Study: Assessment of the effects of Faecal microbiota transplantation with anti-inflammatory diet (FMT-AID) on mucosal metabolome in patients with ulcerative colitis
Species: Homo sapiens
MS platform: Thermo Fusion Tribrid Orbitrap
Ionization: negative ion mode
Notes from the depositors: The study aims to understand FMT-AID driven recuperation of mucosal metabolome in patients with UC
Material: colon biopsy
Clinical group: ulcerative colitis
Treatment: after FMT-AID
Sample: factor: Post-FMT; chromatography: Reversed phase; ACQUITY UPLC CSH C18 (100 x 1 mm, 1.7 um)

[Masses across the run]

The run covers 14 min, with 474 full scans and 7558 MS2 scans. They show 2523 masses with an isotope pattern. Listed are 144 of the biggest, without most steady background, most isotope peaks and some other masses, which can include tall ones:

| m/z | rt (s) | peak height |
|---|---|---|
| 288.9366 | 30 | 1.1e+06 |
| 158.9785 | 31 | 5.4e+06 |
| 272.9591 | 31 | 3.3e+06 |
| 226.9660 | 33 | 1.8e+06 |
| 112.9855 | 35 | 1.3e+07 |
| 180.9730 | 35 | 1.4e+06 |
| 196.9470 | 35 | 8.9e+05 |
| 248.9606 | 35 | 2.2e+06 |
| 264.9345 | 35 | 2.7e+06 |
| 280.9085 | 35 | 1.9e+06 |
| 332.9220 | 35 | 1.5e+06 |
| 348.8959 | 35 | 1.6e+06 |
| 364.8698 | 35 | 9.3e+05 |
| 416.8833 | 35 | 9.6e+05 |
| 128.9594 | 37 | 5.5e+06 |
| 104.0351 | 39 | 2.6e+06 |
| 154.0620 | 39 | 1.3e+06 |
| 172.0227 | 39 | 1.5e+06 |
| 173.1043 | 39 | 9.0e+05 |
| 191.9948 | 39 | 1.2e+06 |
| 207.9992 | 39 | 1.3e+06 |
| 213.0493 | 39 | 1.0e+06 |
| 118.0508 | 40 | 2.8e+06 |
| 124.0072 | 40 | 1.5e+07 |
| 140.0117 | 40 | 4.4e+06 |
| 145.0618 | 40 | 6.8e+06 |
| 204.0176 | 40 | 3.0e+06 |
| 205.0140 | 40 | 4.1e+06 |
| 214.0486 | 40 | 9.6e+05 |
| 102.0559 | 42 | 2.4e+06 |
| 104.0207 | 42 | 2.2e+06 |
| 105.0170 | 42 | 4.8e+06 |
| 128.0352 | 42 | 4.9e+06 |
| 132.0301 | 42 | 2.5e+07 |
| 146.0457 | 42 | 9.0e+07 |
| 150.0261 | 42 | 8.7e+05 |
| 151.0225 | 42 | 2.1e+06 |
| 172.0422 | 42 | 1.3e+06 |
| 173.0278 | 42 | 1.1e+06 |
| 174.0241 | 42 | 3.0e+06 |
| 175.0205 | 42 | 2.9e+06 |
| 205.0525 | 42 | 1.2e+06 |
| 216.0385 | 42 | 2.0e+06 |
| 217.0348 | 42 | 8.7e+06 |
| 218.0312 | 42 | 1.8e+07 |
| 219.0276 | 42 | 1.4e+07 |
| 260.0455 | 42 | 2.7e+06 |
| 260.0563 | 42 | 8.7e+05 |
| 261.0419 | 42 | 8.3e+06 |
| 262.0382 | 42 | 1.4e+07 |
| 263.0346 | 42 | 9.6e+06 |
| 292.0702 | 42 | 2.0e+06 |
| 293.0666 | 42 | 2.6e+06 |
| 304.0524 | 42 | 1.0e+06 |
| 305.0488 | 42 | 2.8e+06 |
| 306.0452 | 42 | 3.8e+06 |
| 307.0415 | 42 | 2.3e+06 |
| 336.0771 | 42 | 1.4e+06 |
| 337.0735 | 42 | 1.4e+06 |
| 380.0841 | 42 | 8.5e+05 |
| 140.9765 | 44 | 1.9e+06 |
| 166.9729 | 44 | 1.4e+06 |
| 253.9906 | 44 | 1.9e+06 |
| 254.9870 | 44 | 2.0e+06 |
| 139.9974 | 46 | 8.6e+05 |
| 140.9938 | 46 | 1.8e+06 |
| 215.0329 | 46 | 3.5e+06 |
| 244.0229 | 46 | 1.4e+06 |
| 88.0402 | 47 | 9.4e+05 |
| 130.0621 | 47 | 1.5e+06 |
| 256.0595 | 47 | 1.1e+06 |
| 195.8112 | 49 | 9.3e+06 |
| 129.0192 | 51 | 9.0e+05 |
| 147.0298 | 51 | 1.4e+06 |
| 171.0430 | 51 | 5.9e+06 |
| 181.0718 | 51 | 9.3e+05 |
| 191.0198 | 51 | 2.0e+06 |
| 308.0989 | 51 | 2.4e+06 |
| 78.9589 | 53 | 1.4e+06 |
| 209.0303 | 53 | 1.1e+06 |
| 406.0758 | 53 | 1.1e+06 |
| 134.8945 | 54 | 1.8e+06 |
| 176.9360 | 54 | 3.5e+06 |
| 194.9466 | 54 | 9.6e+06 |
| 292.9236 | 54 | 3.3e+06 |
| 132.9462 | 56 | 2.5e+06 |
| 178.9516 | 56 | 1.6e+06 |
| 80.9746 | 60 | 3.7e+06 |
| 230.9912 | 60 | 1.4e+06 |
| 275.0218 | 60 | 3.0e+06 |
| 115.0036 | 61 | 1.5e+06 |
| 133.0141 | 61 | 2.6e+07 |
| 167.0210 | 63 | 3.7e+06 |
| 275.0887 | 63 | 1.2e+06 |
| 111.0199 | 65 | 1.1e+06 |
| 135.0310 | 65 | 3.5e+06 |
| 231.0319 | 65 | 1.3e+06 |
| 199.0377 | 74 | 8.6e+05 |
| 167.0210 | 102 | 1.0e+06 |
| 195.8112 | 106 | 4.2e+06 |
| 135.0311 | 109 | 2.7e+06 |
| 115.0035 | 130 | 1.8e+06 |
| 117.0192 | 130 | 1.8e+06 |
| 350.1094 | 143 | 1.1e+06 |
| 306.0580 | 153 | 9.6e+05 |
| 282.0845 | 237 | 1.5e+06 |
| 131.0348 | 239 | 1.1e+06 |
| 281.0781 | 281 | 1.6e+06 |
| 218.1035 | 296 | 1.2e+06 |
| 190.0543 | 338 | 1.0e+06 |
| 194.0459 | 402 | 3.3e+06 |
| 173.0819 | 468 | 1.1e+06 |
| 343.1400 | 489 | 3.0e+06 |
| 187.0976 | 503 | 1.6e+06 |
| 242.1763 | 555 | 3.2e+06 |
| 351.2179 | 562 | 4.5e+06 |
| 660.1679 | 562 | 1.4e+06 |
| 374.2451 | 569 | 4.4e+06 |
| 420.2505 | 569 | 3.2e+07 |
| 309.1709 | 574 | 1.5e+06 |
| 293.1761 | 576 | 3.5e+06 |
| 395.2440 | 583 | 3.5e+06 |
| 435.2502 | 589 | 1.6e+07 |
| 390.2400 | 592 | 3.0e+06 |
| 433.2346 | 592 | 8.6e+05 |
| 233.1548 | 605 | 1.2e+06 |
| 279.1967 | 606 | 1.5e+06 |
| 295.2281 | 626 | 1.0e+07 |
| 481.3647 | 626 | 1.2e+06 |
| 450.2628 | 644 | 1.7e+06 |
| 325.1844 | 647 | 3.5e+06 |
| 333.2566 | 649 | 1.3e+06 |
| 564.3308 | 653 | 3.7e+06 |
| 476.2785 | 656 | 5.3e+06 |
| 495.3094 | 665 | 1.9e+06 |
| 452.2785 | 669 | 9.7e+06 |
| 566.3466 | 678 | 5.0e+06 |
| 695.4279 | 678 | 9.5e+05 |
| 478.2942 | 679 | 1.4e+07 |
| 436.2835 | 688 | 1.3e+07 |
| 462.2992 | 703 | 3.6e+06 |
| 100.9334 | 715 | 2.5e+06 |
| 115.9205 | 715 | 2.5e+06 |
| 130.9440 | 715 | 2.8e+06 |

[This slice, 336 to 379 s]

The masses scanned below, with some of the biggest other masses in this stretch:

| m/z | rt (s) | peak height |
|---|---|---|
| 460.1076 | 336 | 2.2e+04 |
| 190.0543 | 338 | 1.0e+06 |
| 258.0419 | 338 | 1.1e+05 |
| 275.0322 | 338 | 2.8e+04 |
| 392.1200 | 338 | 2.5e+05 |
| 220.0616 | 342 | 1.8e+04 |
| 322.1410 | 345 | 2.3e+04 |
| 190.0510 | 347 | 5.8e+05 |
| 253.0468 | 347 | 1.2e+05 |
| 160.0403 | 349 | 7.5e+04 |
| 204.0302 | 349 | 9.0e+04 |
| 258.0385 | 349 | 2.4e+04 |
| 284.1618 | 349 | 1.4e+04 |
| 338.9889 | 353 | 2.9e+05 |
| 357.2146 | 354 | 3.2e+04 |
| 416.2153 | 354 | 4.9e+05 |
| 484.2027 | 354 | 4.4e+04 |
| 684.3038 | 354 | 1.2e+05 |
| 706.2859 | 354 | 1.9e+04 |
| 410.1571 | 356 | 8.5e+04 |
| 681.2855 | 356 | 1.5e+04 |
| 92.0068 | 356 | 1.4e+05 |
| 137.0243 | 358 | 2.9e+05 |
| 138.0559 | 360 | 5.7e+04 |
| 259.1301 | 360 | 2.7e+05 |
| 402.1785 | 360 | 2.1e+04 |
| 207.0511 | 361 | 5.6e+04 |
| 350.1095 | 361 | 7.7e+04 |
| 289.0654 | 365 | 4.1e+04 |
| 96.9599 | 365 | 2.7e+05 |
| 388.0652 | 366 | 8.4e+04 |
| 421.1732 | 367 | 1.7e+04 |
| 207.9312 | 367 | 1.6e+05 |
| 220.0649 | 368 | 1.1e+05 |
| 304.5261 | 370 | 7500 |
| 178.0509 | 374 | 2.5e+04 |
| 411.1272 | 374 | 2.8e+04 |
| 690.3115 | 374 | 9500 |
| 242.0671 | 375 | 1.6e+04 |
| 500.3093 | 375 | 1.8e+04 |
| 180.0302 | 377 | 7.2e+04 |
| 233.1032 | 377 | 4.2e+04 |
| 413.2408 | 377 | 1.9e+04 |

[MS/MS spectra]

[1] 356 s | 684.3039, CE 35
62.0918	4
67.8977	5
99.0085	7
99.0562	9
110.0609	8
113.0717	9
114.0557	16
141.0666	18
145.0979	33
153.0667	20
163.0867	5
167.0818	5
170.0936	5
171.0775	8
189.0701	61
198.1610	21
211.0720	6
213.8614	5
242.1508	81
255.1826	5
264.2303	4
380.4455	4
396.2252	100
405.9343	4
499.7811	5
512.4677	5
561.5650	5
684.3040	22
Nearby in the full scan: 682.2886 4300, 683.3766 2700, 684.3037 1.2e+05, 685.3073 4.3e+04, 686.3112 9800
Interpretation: Ion C29H46N7O10S-, likely [M-H]- of C29H47N7O10S; structure open. (p = 0.92). Class: Polypeptides.
Possible structures for C29H47N7O10S [M-H]- (probability): CSCCC(NC(C)=O)C(=O)NC(CC(=O)O)C(=O)N1CCCC1C(=O)NCC(=O)N1CCCC1C(=O)NC(CCCCN)C(=O)O (in silico), p=0.19; other, p=0.81
Peaks: 99.0085 C4H3O3-; 99.0562 C4H7N2O-; 110.0609 C6H8NO-; 113.0717 C5H9N2O-; 114.0557 C5H8NO2-; 141.0666 C6H9N2O2-; 145.0979 C6H13N2O2-; 153.0667 C7H9N2O2-; 163.0867 C9H11N2O-; 167.0818 C8H11N2O2-; 170.0936 C7H12N3O2-; 171.0775 C7H11N2O3-; 198.1610 C10H20N3O-; 211.0720 C9H11N2O4-; 242.1508 C11H20N3O3-; 255.1826 C12H23N4O2-; 396.2252 C18H30N5O5-; 684.3040 C29H46N7O10S- (precursor)

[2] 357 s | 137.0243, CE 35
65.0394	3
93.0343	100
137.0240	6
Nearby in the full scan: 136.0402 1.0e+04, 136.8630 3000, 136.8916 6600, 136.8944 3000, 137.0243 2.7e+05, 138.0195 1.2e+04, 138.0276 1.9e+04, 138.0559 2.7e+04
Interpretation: Ion C7H5O3-, likely [M-H]- of C7H6O3; structure open. (p = 0.91).
Possible structures for C7H6O3 [M-H]- (probability): Salicylic acid, O=C(O)c1ccccc1O, p=0.27; 4-Hydroxybenzoic acid, O=C(O)c1ccc(O)cc1, p=0.13; 5-oxocyclohexa-1,3-diene-1-carboxylic acid, O=C1C=CC=C(C(=O)O)C1, p=0.04; other, p=0.56
Peaks: 93.0343 C6H5O-; 137.0240 C7H5O3- (precursor)

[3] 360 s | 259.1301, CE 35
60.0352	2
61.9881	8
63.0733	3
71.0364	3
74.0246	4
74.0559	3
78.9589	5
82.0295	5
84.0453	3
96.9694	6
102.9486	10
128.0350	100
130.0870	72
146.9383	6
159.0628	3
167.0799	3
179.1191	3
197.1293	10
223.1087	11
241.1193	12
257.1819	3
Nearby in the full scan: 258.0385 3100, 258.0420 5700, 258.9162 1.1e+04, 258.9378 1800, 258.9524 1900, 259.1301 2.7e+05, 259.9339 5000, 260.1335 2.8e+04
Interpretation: Ion formula C11H19N2O5-; adduct and structure open. (p = 1.00). Class: Carboxylic acids and derivatives.
Peaks: 82.0295 C4H4NO-; 128.0350 C5H6NO3-; 130.0870 C6H12NO2-; 197.1293 C10H17N2O2-; 223.1087 C11H15N2O3-; 241.1193 C11H17N2O4-

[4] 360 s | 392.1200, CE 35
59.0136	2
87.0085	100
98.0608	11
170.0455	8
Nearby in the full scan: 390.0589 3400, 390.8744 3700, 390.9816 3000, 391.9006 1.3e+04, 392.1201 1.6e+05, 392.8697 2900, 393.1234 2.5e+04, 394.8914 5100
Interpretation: Ion C15H22NO11-, likely [M-H]- of C15H23NO11; structure open. (p = 0.92). Class: Organooxygen compounds.
Possible structures for C15H23NO11 [M-H]- (probability): CC(=O)NC1C(O)CC(O)(C(=O)O)OC1C(O)C(COC(C)=O)OC(C)=O, p=0.18; CC(=O)NC1C(O)CC(O)(C(=O)O)OC1C(OC(C)=O)C(O)COC(C)=O, p=0.12; CC(=O)NC(C(O)CC(=O)C(=O)O)C(O)C(OC(C)=O)C(O)COC(C)=O, p=0.03; other, p=0.67
Peaks: 87.0085 C3H3O3-; 98.0608 C5H8NO-; 170.0455 C7H8NO4-

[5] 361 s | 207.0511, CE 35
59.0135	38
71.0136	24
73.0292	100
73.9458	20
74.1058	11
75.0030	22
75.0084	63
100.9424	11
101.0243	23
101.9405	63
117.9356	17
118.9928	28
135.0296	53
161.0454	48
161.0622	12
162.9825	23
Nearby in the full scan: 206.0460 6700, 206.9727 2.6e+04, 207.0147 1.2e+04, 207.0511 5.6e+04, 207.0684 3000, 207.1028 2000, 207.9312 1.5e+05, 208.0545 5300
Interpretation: Ion formula C7H11O7-; adduct and structure open. (p = 0.99).
Peaks: 59.0135 C2H3O2-; 71.0136 C3H3O2-; 73.0292 C3H5O2-; 75.0084 C2H3O3-; 101.0243 C4H5O3-; 135.0296 C4H7O5-; 161.0454 C6H9O5-

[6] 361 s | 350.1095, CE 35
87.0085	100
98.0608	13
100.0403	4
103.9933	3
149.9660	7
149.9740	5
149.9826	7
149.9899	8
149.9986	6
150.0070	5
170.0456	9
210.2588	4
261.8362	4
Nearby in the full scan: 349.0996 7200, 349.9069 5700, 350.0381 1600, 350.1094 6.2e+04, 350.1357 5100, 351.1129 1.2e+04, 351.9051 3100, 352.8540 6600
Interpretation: Ion C13H20NO10-, likely [M-H]- of C13H21NO10; structure open. (p = 0.95). Class: Organooxygen compounds.
Possible structures for C13H21NO10 [M-H]- (probability): N-Acetyl-9-O-acetylneuraminic acid, CC(=O)NC1C(O)CC(O)(C(=O)O)OC1C(O)C(O)COC(C)=O, p=0.49; 7-O-Acetyl-N-acetylneuraminic acid, CC(=O)NC1C(O)CC(O)(C(=O)O)OC1C(OC(C)=O)C(O)CO, p=0.14; CC(=O)NC1C(O)CC(O)(C(=O)O)OC1C(O)C(CO)OC(C)=O, p=0.05; CC(=O)NC1C(OC(C)=O)CC(O)(C(=O)O)OC1C(O)C(O)CO, p=0.04; other, p=0.28
Peaks: 87.0085 C3H3O3-; 98.0608 C5H8NO-; 170.0456 C7H8NO4-

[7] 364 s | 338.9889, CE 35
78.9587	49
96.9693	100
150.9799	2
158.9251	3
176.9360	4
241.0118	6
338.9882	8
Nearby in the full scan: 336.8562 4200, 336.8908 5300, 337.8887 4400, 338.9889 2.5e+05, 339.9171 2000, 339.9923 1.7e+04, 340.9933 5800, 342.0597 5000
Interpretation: Ion C6H13O12P2-, likely [M-H]- of C6H14O12P2; structure open. (p = 0.99). Class: Organooxygen compounds.
Peaks: 78.9587 O3P-; 96.9693 H2O4P-; 241.0118 C6H10O8P-; 338.9882 C6H13O12P2- (precursor)

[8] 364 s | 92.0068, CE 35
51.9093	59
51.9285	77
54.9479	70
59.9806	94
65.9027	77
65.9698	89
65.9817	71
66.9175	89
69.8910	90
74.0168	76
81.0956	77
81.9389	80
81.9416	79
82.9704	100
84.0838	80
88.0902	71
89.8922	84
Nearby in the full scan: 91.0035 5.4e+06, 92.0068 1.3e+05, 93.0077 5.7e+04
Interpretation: Reads as inorganic or metal-containing ion. (p = 0.65)

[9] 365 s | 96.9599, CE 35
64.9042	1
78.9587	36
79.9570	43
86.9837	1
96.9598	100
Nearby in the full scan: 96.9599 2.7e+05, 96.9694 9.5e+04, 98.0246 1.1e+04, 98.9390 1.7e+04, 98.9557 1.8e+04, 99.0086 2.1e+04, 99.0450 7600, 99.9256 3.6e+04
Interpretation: Ion formula HO4S-; adduct and structure open. Possibly formed in the source. (p = 0.94)

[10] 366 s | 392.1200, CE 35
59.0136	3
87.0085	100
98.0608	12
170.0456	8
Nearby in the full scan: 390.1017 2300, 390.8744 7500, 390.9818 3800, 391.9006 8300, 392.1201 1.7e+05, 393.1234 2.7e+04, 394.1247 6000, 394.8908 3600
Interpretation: Ion C15H22NO11-, likely [M-H]- of C15H23NO11; structure open. (p = 0.92). Class: Organooxygen compounds.
Possible structures for C15H23NO11 [M-H]- (probability): CC(=O)NC1C(O)CC(O)(C(=O)O)OC1C(O)C(COC(C)=O)OC(C)=O, p=0.18; CC(=O)NC1C(O)CC(O)(C(=O)O)OC1C(OC(C)=O)C(O)COC(C)=O, p=0.12; CC(=O)NC(C(O)CC(=O)C(=O)O)C(O)C(OC(C)=O)C(O)COC(C)=O, p=0.03; other, p=0.67
Peaks: 87.0085 C3H3O3-; 98.0608 C5H8NO-; 170.0456 C7H8NO4-

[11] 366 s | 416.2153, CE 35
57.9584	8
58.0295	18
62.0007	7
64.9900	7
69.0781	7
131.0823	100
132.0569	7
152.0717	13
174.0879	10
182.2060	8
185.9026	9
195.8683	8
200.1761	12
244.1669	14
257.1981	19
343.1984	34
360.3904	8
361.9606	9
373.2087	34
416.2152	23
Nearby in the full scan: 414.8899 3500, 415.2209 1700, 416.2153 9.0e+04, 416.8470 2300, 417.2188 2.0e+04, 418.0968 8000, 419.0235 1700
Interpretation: Ion C17H30N5O7-, likely [M-H]- of C17H31N5O7; structure open. (p = 0.96).
Peaks: 58.0295 C2H4NO-; 131.0823 C5H11N2O2-; 132.0569 C7H6N3-; 152.0717 C8H10NO2-; 174.0879 C6H12N3O3-; 200.1761 C10H22N3O-; 244.1669 C11H22N3O3-; 257.1981 C12H25N4O2-; 343.1984 C15H27N4O5-; 373.2087 C16H29N4O6-; 416.2152 C17H30N5O7- (precursor)

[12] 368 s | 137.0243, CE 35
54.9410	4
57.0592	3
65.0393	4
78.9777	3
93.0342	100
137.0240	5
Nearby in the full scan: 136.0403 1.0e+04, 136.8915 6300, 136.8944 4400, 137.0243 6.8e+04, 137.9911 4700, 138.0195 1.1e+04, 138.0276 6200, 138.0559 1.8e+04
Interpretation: Ion C7H5O3-, likely [M-H]- of C7H6O3; structure open. (p = 0.98).
Possible structures for C7H6O3 [M-H]- (probability): Salicylic acid, O=C(O)c1ccccc1O, p=0.34; 4-Hydroxybenzoic acid, O=C(O)c1ccc(O)cc1, p=0.09; 3-(furan-3-yl)prop-2-enoic acid, O=C(O)C=Cc1ccoc1, p=0.03; other, p=0.54
Peaks: 65.0393 C5H5-; 93.0342 C6H5O-; 137.0240 C7H5O3- (precursor)

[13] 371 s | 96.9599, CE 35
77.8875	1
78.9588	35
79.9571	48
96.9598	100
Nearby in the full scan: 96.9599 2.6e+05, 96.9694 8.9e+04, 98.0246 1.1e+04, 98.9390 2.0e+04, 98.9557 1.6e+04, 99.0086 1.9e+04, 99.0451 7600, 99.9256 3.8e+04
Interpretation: Ion formula HO4S-; adduct and structure open. Possibly formed in the source. (p = 0.94)

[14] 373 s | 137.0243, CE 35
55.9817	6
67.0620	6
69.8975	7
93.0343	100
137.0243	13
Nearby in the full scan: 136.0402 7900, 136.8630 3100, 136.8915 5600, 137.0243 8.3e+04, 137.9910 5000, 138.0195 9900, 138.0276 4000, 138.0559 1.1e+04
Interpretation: Ion C7H5O3-, likely [M-H]- of C7H6O3; structure open. (p = 0.78).
Possible structures for C7H6O3 [M-H]- (probability): Salicylic acid, O=C(O)c1ccccc1O, p=0.34; other, p=0.66
Peaks: 93.0343 C6H5O-; 137.0243 C7H5O3- (precursor)

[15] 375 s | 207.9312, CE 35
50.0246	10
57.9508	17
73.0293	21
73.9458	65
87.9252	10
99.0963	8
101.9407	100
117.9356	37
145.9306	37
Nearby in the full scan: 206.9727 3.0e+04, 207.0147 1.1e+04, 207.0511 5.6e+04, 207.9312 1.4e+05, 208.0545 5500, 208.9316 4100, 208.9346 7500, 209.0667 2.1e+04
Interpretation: Reads as inorganic or metal-containing ion. (p = 0.80)

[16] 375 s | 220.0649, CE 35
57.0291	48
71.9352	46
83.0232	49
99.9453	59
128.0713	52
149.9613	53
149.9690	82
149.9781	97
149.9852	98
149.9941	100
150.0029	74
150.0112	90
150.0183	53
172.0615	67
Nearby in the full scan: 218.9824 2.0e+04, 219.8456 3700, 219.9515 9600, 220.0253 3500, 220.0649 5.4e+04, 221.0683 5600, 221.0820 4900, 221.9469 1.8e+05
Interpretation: Ion formula C8H14NO4S-; adduct and structure open. A better scan would help confirm this. Much of the strong signal is not assigned to this ion.

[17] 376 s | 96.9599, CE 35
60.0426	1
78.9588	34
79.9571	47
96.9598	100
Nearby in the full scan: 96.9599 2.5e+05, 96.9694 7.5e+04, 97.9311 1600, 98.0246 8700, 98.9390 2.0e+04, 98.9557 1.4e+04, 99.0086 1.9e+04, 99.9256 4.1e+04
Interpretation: Reads as inorganic or metal-containing ion. (p = 0.65)

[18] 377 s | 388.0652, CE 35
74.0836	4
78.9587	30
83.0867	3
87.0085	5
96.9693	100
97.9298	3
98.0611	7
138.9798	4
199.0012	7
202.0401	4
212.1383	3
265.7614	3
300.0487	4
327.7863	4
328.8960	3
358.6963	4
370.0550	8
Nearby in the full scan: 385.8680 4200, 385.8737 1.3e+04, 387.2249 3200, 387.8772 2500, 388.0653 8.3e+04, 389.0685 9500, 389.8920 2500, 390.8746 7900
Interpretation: Tentatively 5-N-Acetyl-9-O-phospho-neuraminic acid, CC(=O)NC1C(O)CC(O)(C(=O)O)OC1C(O)C(O)COP(=O)(O)O (C11H20NO12P, [M-H]-). (p = 0.69). Class: Organooxygen compounds.
Possible structures for C11H20NO12P [M-H]- (probability): 5-N-Acetyl-9-O-phospho-neuraminic acid, CC(=O)NC1C(O)CC(O)(C(=O)O)OC1C(O)C(O)COP(=O)(O)O, p=0.69; CC(=O)NC(C(O)CC(=O)C(=O)O)C(O)C(O)C(O)COP(=O)(O)O, p=0.14; other, p=0.17
Peaks: 78.9587 O3P-; 87.0085 C3H3O3-; 96.9693 H2O4P-; 98.0611 C5H8NO-; 138.9798 C2H4O5P-; 199.0012 C4H8O7P-; 300.0487 C8H15NO9P-

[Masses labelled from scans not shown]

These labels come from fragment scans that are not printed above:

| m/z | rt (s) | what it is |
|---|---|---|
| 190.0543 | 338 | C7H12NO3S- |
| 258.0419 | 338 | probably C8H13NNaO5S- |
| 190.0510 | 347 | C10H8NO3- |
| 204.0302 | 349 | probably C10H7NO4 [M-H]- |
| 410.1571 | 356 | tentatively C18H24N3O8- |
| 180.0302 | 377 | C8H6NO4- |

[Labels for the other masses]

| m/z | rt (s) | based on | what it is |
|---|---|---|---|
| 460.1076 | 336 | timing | probably [M-H+HCOONa]- of the molecule that gives 392.1200 (C15H23NO11) |
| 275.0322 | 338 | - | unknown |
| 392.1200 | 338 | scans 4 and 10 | probably C15H23NO11 [M-H]- |
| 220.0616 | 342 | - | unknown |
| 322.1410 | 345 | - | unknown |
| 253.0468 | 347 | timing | probably [M+NO3]- of the molecule that gives 190.0510 (C10H9NO3) |
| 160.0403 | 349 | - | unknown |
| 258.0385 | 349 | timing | probably [M-H+HCOONa]- of the molecule that gives 190.0510 (C10H9NO3) |
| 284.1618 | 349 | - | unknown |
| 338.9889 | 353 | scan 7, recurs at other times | probably C6H14O12P2 [M-H]- (perhaps background, or a peak's tail) |
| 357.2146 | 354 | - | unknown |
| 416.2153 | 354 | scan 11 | probably C17H31N5O7 [M-H]- |
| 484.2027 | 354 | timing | probably [M-H+HCOONa]- of the molecule that gives 416.2153 (C17H31N5O7) |
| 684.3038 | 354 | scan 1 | probably C29H47N7O10S [M-H]- |
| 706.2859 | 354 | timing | probably [M+Na-2H]- of the molecule that gives 684.3038 (C29H47N7O10S) |
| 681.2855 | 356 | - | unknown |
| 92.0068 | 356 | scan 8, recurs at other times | probably an inorganic or metal-containing ion (perhaps background, or a peak's tail) |
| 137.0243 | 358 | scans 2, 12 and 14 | probably C7H6O3 [M-H]- |
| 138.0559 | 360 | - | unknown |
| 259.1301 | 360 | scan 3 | C11H19N2O5- |
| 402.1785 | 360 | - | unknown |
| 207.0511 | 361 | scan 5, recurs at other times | C7H11O7- (perhaps background, or a peak's tail) |
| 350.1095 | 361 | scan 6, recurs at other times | probably C13H21NO10 [M-H]- (perhaps background, or a peak's tail) |
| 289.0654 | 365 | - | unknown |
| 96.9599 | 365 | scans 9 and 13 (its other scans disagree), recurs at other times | probably HO4S- (perhaps background, or a peak's tail) |
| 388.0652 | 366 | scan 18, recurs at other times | tentatively 5-N-Acetyl-9-O-phospho-neuraminic acid, C11H20NO12P [M-H]- (perhaps background, or a peak's tail) |
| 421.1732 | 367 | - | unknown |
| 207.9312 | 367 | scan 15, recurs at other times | probably an inorganic or metal-containing ion (perhaps background, or a peak's tail) |
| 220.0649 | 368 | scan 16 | probably C8H14NO4S- (the spectrum may be mixed) |
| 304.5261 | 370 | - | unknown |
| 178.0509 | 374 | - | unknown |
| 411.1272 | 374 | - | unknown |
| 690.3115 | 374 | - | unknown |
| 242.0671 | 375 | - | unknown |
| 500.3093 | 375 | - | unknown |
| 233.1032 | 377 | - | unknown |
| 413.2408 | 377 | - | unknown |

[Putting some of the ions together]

- At 338 s, 2 masses probably come from one molecule, C15H23NO11: 392.1200 [M-H]- and 460.1076 [M-H+HCOONa]-.
- At 347 s, 3 masses probably come from one molecule, C10H9NO3: 190.0510 [M-H]-, 253.0468 [M+NO3]- and 258.0385 [M-H+HCOONa]-.
- At 354 s, 2 masses probably come from one molecule, C17H31N5O7: 416.2153 [M-H]- and 484.2027 [M-H+HCOONa]-.
- At 354 s, 2 masses probably come from one molecule, C29H47N7O10S: 684.3038 [M-H]- and 706.2859 [M+Na-2H]-.